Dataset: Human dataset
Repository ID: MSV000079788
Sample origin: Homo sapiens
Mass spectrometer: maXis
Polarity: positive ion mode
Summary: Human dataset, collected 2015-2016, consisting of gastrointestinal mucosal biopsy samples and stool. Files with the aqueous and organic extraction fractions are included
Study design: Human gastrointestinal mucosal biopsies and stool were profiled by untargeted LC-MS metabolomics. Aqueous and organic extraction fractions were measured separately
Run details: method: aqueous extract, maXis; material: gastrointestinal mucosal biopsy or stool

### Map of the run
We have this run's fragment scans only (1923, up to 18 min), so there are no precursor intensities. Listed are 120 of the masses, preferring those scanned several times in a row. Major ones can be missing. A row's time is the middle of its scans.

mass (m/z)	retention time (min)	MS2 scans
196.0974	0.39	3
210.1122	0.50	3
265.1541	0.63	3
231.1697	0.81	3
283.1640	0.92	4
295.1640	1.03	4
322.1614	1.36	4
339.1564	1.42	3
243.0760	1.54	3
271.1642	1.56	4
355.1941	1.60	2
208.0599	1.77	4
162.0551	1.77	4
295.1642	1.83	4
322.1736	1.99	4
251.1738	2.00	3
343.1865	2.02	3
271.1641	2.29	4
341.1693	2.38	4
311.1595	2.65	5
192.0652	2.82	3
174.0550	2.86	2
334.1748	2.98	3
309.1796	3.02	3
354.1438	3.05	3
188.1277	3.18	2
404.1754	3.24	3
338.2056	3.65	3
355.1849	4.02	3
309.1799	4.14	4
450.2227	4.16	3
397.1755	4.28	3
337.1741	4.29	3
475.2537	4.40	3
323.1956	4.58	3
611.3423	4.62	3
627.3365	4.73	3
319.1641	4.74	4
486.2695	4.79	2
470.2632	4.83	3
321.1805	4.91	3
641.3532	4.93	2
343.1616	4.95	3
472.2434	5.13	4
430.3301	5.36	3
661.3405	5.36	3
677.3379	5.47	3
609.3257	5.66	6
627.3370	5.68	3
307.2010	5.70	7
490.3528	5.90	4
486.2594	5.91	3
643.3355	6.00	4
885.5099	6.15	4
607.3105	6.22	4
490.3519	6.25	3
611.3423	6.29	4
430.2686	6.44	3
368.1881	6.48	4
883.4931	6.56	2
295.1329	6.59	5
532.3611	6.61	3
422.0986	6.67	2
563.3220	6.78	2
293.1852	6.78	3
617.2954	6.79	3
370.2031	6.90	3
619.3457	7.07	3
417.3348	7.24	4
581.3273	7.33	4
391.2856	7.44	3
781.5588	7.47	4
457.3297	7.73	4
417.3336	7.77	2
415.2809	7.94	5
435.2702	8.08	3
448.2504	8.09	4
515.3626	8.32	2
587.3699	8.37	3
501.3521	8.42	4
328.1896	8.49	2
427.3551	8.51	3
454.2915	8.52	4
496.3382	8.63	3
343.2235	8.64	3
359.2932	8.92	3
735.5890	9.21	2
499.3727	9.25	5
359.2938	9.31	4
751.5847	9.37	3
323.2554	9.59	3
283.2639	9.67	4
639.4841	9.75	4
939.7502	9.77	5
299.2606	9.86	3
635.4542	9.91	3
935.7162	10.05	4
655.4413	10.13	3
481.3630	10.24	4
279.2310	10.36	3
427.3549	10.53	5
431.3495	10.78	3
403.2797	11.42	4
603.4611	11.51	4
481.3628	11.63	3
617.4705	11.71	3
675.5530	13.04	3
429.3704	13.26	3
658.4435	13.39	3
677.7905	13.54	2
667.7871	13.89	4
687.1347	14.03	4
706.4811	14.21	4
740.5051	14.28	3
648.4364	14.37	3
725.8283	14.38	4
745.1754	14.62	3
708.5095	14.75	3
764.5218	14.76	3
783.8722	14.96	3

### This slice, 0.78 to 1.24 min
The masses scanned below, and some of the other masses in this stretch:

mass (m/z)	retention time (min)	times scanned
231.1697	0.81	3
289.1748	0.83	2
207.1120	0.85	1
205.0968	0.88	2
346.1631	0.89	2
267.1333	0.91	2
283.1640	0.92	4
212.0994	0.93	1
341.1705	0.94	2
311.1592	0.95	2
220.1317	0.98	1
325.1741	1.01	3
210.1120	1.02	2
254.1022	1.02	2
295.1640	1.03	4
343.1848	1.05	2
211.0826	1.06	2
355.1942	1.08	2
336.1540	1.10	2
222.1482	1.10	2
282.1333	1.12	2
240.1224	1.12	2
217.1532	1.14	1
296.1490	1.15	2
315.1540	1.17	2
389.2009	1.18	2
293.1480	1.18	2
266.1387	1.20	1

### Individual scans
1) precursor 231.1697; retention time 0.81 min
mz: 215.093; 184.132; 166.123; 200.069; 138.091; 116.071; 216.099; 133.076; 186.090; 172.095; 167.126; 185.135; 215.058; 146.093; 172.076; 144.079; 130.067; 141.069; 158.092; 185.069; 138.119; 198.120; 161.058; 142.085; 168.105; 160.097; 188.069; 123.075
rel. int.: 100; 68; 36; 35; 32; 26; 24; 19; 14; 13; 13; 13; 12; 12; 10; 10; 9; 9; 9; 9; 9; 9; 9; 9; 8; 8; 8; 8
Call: Fragments with one fitting formula: 158.092 C6H12N3O2+, 116.071 C5H10NO2+.

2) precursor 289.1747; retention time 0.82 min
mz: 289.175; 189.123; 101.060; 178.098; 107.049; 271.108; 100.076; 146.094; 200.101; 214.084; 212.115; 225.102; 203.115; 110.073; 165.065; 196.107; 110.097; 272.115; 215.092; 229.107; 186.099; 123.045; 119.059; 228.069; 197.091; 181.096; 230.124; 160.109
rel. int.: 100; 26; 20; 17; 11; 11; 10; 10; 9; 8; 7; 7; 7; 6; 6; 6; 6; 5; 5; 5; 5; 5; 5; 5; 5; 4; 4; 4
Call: Fragments with one fitting formula: 110.097 C7H12N+, 101.060 C5H9O2+, 100.076 C5H10NO+. Formula candidates: C13H25N2O5+, score 0.25.

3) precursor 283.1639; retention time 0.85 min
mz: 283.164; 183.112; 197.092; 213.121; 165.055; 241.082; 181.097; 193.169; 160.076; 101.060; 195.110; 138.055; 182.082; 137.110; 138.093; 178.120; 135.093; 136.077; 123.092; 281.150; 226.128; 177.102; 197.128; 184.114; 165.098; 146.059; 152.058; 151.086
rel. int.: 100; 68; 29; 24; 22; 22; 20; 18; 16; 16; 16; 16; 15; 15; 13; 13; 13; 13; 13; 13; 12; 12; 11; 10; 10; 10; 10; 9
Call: C14H23N2O4+; most likely C14H22N2O4 as [M+H]+. No structure assigned. This scan alone may not settle the call. Estimated probability 0.74.
Annotated peaks: 101.060 = C5H9O2+; 123.092 = C7H11N2+; 138.055 = C7H8NO2+; 146.059 = C9H8NO+; 151.086 = C8H11N2O+; 152.058 = C7H8N2O2+•; 165.055 = C9H9O3+; 177.102 = C10H13N2O+; 181.097 = C9H13N2O2+; 182.082 = C12H10N2+•; 183.112 = C9H15N2O2+; 193.169 = C12H21N2+ loss of C2H2O4; 197.092 = C9H13N2O3+ loss of C5H10O; 197.128 = C10H17N2O2+ loss of C4H6O2; 283.164 = C14H23N2O4+ (precursor)

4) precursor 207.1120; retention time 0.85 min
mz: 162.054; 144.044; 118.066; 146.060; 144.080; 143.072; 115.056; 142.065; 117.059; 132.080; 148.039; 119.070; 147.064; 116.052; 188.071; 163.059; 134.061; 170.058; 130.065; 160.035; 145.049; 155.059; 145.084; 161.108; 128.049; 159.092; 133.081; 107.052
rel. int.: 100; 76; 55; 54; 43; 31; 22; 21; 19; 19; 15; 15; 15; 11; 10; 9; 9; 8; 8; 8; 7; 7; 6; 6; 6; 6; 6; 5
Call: C11H15N2O2+; most likely C11H14N2O2 as [M+H]+. No structure assigned. Estimated probability 0.74.
Annotated peaks: 118.066 = C8H8N+ loss of C3H7NO2; 128.049 = C9H6N+; 130.065 = C9H8N+ loss of C2H7NO2; 132.080 = C9H10N+ loss of C2H5NO2; 134.061 = C8H8NO+ loss of C3H7NO; 142.065 = C10H8N+; 143.072 = C10H9N+•; 144.044 = C9H6NO+; 144.080 = C10H10N+ loss of CH5NO2; 146.060 = C9H8NO+ loss of C2H7NO; 148.039 = C8H6NO2+ loss of C3H9N; 155.059 = C10H7N2+; 159.092 = C10H11N2+ loss of CH4O2; 162.054 = C9H8NO2+ loss of C2H7N

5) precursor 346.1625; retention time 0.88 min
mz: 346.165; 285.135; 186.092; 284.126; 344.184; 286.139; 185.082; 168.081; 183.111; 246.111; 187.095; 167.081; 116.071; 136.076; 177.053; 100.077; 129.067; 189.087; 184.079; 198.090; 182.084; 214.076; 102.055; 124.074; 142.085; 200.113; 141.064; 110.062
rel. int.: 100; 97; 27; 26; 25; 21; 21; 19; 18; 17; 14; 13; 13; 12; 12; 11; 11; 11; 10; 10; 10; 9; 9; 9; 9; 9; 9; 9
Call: Tentative composition C19H24NO5+. This scan alone may not settle the call. Estimated probability 0.84.
Annotated peaks: 102.055 = C4H8NO2+; 116.071 = C5H10NO2+; 136.076 = C8H10NO+; 142.085 = C7H12NO2+; 168.081 = C12H10N+; 177.053 = C10H9O3+; 186.092 = C12H12NO+; 198.090 = C13H12NO+; 246.111 = C14H16NO3+; 284.126 = C17H18NO3+ loss of C2H6O2; 285.135 = C17H19NO3+•; 346.165 = C19H24NO5+ (precursor)

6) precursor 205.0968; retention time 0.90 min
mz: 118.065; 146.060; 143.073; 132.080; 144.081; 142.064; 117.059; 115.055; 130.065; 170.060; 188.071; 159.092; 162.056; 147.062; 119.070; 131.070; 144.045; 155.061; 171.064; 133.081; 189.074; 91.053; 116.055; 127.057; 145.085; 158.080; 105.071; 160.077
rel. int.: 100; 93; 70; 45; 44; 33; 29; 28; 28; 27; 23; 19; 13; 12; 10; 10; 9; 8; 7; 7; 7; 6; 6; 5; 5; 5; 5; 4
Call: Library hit: Tryptophan; C11H12N2O2; [M+H]+; c1ccc2c(CC(N)C(=O)O)c[nH]c2c1.
Annotated peaks: 91.053 = C7H7+; 115.055 = C9H7+ loss of C2H6N2O2; 118.065 = C8H8N+ loss of C3H5NO2; 130.065 = C9H8N+ indolylmethyl (quinolinium); 132.080 = C9H10N+ loss of C2H3NO2; 142.064 = C10H8N+ loss of CH5NO2; 143.073 = C10H9N+•; 144.081 = C10H10N+ loss of CH3NO2; 146.060 = C9H8NO+ loss of C2H5NO; 159.092 = C10H11N2+ tryptophan immonium; 170.060 = C11H8NO+ loss of H2O + NH3; 188.071 = C11H10NO2+ loss of NH3

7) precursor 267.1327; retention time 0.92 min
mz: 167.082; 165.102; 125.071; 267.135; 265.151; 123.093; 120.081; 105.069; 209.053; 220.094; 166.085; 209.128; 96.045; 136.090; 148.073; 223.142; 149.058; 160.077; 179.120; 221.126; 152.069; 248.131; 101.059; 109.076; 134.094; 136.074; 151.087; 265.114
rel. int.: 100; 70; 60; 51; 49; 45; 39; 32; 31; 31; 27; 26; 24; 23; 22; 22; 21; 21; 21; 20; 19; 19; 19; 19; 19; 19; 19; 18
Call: Tentative composition C13H19N2O4+. Estimated probability 0.59.
Annotated peaks: 96.045 = C5H6NO+; 101.059 = C5H9O2+; 105.069 = C8H9+; 109.076 = C6H9N2+; 120.081 = C8H10N+; 123.093 = C7H11N2+; 125.071 = C6H9N2O+; 151.087 = C8H11N2O+; 165.102 = C9H13N2O+; 166.085 = C9H12NO2+; 167.082 = C8H11N2O2+; 209.128 = C11H17N2O2+ loss of C2H2O2; 267.135 = C13H19N2O4+ (precursor)

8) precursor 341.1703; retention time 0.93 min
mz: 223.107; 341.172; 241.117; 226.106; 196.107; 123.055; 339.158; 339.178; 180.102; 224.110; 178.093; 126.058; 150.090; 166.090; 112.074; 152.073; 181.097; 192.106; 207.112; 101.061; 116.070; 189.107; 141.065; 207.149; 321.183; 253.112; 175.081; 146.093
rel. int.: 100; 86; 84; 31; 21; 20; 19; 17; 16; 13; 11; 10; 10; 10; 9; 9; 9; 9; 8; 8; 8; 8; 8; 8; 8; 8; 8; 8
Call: C16H25N2O6+; most likely C16H24N2O6 as [M+H]+. No structure assigned. This scan alone may not settle the call. Estimated probability 0.80.
Annotated peaks: 116.070 = C5H10NO2+; 123.055 = C6H7N2O+; 141.065 = C6H9N2O2+; 150.090 = C9H12NO+; 180.102 = C10H14NO2+; 181.097 = C9H13N2O2+; 207.112 = C11H15N2O2+; 207.149 = C12H19N2O+; 223.107 = C11H15N2O3+; 226.106 = C11H16NO4+; 241.117 = C11H17N2O4+; 341.172 = C16H25N2O6+ (precursor)

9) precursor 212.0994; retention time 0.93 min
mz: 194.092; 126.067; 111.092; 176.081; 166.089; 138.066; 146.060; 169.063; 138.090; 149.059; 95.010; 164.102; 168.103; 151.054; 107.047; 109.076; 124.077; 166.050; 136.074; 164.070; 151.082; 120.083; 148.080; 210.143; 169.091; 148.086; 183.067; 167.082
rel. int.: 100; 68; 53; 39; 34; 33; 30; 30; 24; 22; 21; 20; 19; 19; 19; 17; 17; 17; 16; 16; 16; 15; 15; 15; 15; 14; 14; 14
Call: Fragments with one fitting formula: 138.066 C6H8N3O+, 111.092 C6H11N2+.

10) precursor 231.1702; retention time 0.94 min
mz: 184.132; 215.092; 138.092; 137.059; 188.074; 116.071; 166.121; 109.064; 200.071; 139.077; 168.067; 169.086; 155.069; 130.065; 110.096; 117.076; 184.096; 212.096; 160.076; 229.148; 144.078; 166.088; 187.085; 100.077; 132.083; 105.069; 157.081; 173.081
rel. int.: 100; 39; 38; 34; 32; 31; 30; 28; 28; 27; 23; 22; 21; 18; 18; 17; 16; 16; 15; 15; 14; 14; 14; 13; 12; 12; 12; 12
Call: Fragments with one fitting formula: 116.071 C5H10NO2+, 110.096 C7H12N+.

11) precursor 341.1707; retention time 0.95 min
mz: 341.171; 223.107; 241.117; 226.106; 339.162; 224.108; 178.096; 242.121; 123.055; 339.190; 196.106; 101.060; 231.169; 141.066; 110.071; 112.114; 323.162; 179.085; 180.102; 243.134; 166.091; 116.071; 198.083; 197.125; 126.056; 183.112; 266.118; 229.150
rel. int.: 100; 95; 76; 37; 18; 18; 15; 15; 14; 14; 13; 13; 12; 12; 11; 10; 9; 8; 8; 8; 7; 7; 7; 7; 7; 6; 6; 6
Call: C16H25N2O6+; most likely C16H24N2O6 as [M+H]+. No structure assigned. This scan alone may not settle the call. Estimated probability 0.77.
Annotated peaks: 101.060 = C5H9O2+; 116.071 = C5H10NO2+; 123.055 = C6H7N2O+; 141.066 = C6H9N2O2+; 179.085 = C14H11+; 180.102 = C10H14NO2+; 183.112 = C9H15N2O2+; 223.107 = C11H15N2O3+; 226.106 = C11H16NO4+; 241.117 = C11H17N2O4+; 243.134 = C11H19N2O4+ loss of C5H6O2; 341.171 = C16H25N2O6+ (precursor)

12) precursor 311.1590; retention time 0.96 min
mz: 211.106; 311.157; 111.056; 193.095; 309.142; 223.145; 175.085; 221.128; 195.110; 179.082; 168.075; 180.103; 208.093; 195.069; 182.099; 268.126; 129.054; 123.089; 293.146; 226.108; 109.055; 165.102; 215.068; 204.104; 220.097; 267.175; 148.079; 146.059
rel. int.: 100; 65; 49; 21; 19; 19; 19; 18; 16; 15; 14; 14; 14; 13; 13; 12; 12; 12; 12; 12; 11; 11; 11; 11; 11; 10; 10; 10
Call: Mass differences fit C3H9NO2 to 220.097, C6H10O4 to 165.102. Fragments with one fitting formula: 111.056 C5H7N2O+.

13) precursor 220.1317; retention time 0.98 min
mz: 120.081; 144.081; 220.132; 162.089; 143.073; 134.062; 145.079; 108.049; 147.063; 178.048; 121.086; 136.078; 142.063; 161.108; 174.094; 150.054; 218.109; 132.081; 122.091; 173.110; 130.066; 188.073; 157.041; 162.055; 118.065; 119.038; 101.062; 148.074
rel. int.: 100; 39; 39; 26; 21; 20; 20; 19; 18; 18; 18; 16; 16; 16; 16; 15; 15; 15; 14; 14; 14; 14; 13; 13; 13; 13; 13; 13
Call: C13H18NO2+; most likely C13H17NO2 as [M+H]+. No structure assigned. Much of the strong signal is not assigned to this ion.

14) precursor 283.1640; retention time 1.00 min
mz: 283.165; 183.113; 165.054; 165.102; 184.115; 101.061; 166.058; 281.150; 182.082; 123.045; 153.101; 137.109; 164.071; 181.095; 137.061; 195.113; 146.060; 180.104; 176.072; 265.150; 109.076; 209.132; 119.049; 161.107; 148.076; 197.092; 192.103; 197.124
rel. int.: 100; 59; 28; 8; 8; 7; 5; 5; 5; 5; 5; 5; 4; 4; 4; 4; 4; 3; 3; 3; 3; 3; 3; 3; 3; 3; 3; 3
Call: C14H23N2O4+; most likely C14H22N2O4 as [M+H]+. No structure assigned. Estimated probability 0.81.
Annotated peaks: 109.076 = C6H9N2+; 119.049 = C8H7O+; 123.045 = C7H7O2+; 137.061 = C8H9O2+; 146.060 = C9H8NO+; 148.076 = C9H10NO+; 153.101 = C8H13N2O+; 161.107 = C10H13N2+; 164.071 = C9H10NO2+; 165.054 = C9H9O3+; 165.102 = C9H13N2O+; 182.082 = C9H12NO3+; 183.113 = C9H15N2O2+; 195.113 = C10H15N2O2+ loss of C4H8O2; 197.092 = C9H13N2O3+ loss of C5H10O; 283.165 = C14H23N2O4+ (precursor)

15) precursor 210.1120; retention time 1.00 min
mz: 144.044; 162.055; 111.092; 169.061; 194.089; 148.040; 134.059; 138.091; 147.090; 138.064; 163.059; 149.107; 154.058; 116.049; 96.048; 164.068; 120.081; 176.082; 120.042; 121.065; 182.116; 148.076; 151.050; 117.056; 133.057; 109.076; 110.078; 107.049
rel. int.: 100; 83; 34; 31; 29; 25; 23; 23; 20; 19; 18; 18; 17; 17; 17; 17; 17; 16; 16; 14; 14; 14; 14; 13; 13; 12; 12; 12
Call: C11H16NO3+; most likely C11H15NO3 as [M+H]+. No structure assigned.

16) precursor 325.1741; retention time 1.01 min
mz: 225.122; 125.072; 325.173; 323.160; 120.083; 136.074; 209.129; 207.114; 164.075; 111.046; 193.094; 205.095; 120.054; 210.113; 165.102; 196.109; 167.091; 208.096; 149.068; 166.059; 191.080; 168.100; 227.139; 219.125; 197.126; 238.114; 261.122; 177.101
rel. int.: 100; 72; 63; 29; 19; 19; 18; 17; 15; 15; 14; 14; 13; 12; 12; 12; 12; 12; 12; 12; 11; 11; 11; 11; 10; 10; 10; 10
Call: Tentative composition C16H25N2O5+. This scan alone may not settle the call. Estimated probability 0.69.
Annotated peaks: 125.072 = C6H9N2O+; 165.102 = C9H13N2O+; 167.091 = C6H15O5+; 177.101 = C10H13N2O+; 196.109 = C11H16O3+•; 208.096 = C11H14NO3+; 209.129 = C11H17N2O2+; 210.113 = C11H16NO3+; 219.125 = C13H17NO2+•; 225.122 = C11H17N2O3+; 227.139 = C11H19N2O3+ loss of C5H6O2; 261.122 = C14H17N2O3+; 325.173 = C16H25N2O5+ (precursor)

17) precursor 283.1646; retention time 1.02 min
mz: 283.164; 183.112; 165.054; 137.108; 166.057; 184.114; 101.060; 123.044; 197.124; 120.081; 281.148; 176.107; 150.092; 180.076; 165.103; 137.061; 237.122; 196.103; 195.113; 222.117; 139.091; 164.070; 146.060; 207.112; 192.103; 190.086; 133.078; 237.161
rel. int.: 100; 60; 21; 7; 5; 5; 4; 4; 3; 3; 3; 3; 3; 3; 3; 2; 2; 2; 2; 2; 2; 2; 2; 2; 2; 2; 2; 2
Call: C14H23N2O4+; most likely C14H22N2O4 as [M+H]+. No structure assigned. Estimated probability 0.80.
Annotated peaks: 101.060 = C5H9O2+; 120.081 = C8H10N+; 123.044 = C7H7O2+; 137.108 = C8H13N2+; 165.054 = C9H9O3+; 165.103 = C9H13N2O+; 176.107 = C11H14NO+; 183.112 = C9H15N2O2+; 283.164 = C14H23N2O4+ (precursor)

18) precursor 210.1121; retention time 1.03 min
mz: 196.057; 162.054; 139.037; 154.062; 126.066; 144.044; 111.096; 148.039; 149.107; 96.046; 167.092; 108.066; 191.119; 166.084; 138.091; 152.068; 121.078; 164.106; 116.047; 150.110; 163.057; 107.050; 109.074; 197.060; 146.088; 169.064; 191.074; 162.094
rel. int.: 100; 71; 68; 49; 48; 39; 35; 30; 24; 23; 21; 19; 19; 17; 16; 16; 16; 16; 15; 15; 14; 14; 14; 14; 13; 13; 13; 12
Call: C11H16NO3+; most likely C11H15NO3 as [M+H]+. No structure assigned. Much of the strong signal is not assigned to this ion.

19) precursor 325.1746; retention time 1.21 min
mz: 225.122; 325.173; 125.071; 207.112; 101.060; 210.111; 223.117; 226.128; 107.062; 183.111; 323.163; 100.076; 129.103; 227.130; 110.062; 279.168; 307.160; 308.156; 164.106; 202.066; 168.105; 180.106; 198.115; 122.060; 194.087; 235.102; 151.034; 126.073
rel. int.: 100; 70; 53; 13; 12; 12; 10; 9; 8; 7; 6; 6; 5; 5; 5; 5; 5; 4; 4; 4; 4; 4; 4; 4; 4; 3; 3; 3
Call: C16H25N2O5+; most likely C16H24N2O5 as [M+H]+. No structure assigned. Estimated probability 0.82.
Chance of each structure for C16H24N2O5 [M+H]+: Z-DAP(BOC)-OL, CC(C)(C)OC(=O)NCC(CO)NC(=O)OCc1ccccc1: 0.09; CC(C)(C)OC(=O)NC(CO)CNC(=O)OCc1ccccc1: 0.08; something else: 0.83
Annotated peaks: 100.076 = C5H10NO+; 101.060 = C5H9O2+; 125.071 = C6H9N2O+; 129.103 = C6H13N2O+; 164.106 = C10H14NO+; 207.112 = C11H15N2O2+; 210.111 = C11H16NO3+; 225.122 = C11H17N2O3+; 325.173 = C16H25N2O5+ (precursor)

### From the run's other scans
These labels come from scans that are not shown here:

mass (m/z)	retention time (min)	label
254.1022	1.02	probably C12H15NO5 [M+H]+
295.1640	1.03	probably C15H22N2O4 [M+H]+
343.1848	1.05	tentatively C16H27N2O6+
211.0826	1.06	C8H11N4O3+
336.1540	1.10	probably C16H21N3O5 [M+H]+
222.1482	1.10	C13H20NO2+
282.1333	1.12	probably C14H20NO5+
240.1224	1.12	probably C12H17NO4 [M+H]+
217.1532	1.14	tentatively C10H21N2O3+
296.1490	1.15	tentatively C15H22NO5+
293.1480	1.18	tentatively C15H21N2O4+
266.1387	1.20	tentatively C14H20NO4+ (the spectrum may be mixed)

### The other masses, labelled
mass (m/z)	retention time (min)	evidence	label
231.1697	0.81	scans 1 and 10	unknown
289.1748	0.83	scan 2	unknown
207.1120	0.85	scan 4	probably C11H14N2O2 [M+H]+
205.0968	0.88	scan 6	putatively Tryptophan, C11H12N2O2 [M+H]+
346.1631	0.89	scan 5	tentatively C19H24NO5+
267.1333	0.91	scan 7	tentatively C13H19N2O4+
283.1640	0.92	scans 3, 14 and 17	probably C14H22N2O4 [M+H]+
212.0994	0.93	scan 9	unknown
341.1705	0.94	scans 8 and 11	probably C16H24N2O6 [M+H]+
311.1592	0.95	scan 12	unknown
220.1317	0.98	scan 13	probably C13H17NO2 [M+H]+ (the spectrum may be mixed)
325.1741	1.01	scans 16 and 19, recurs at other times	probably C16H24N2O5 [M+H]+ (perhaps background, or a peak's tail)
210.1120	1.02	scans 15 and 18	probably C11H15NO3 [M+H]+
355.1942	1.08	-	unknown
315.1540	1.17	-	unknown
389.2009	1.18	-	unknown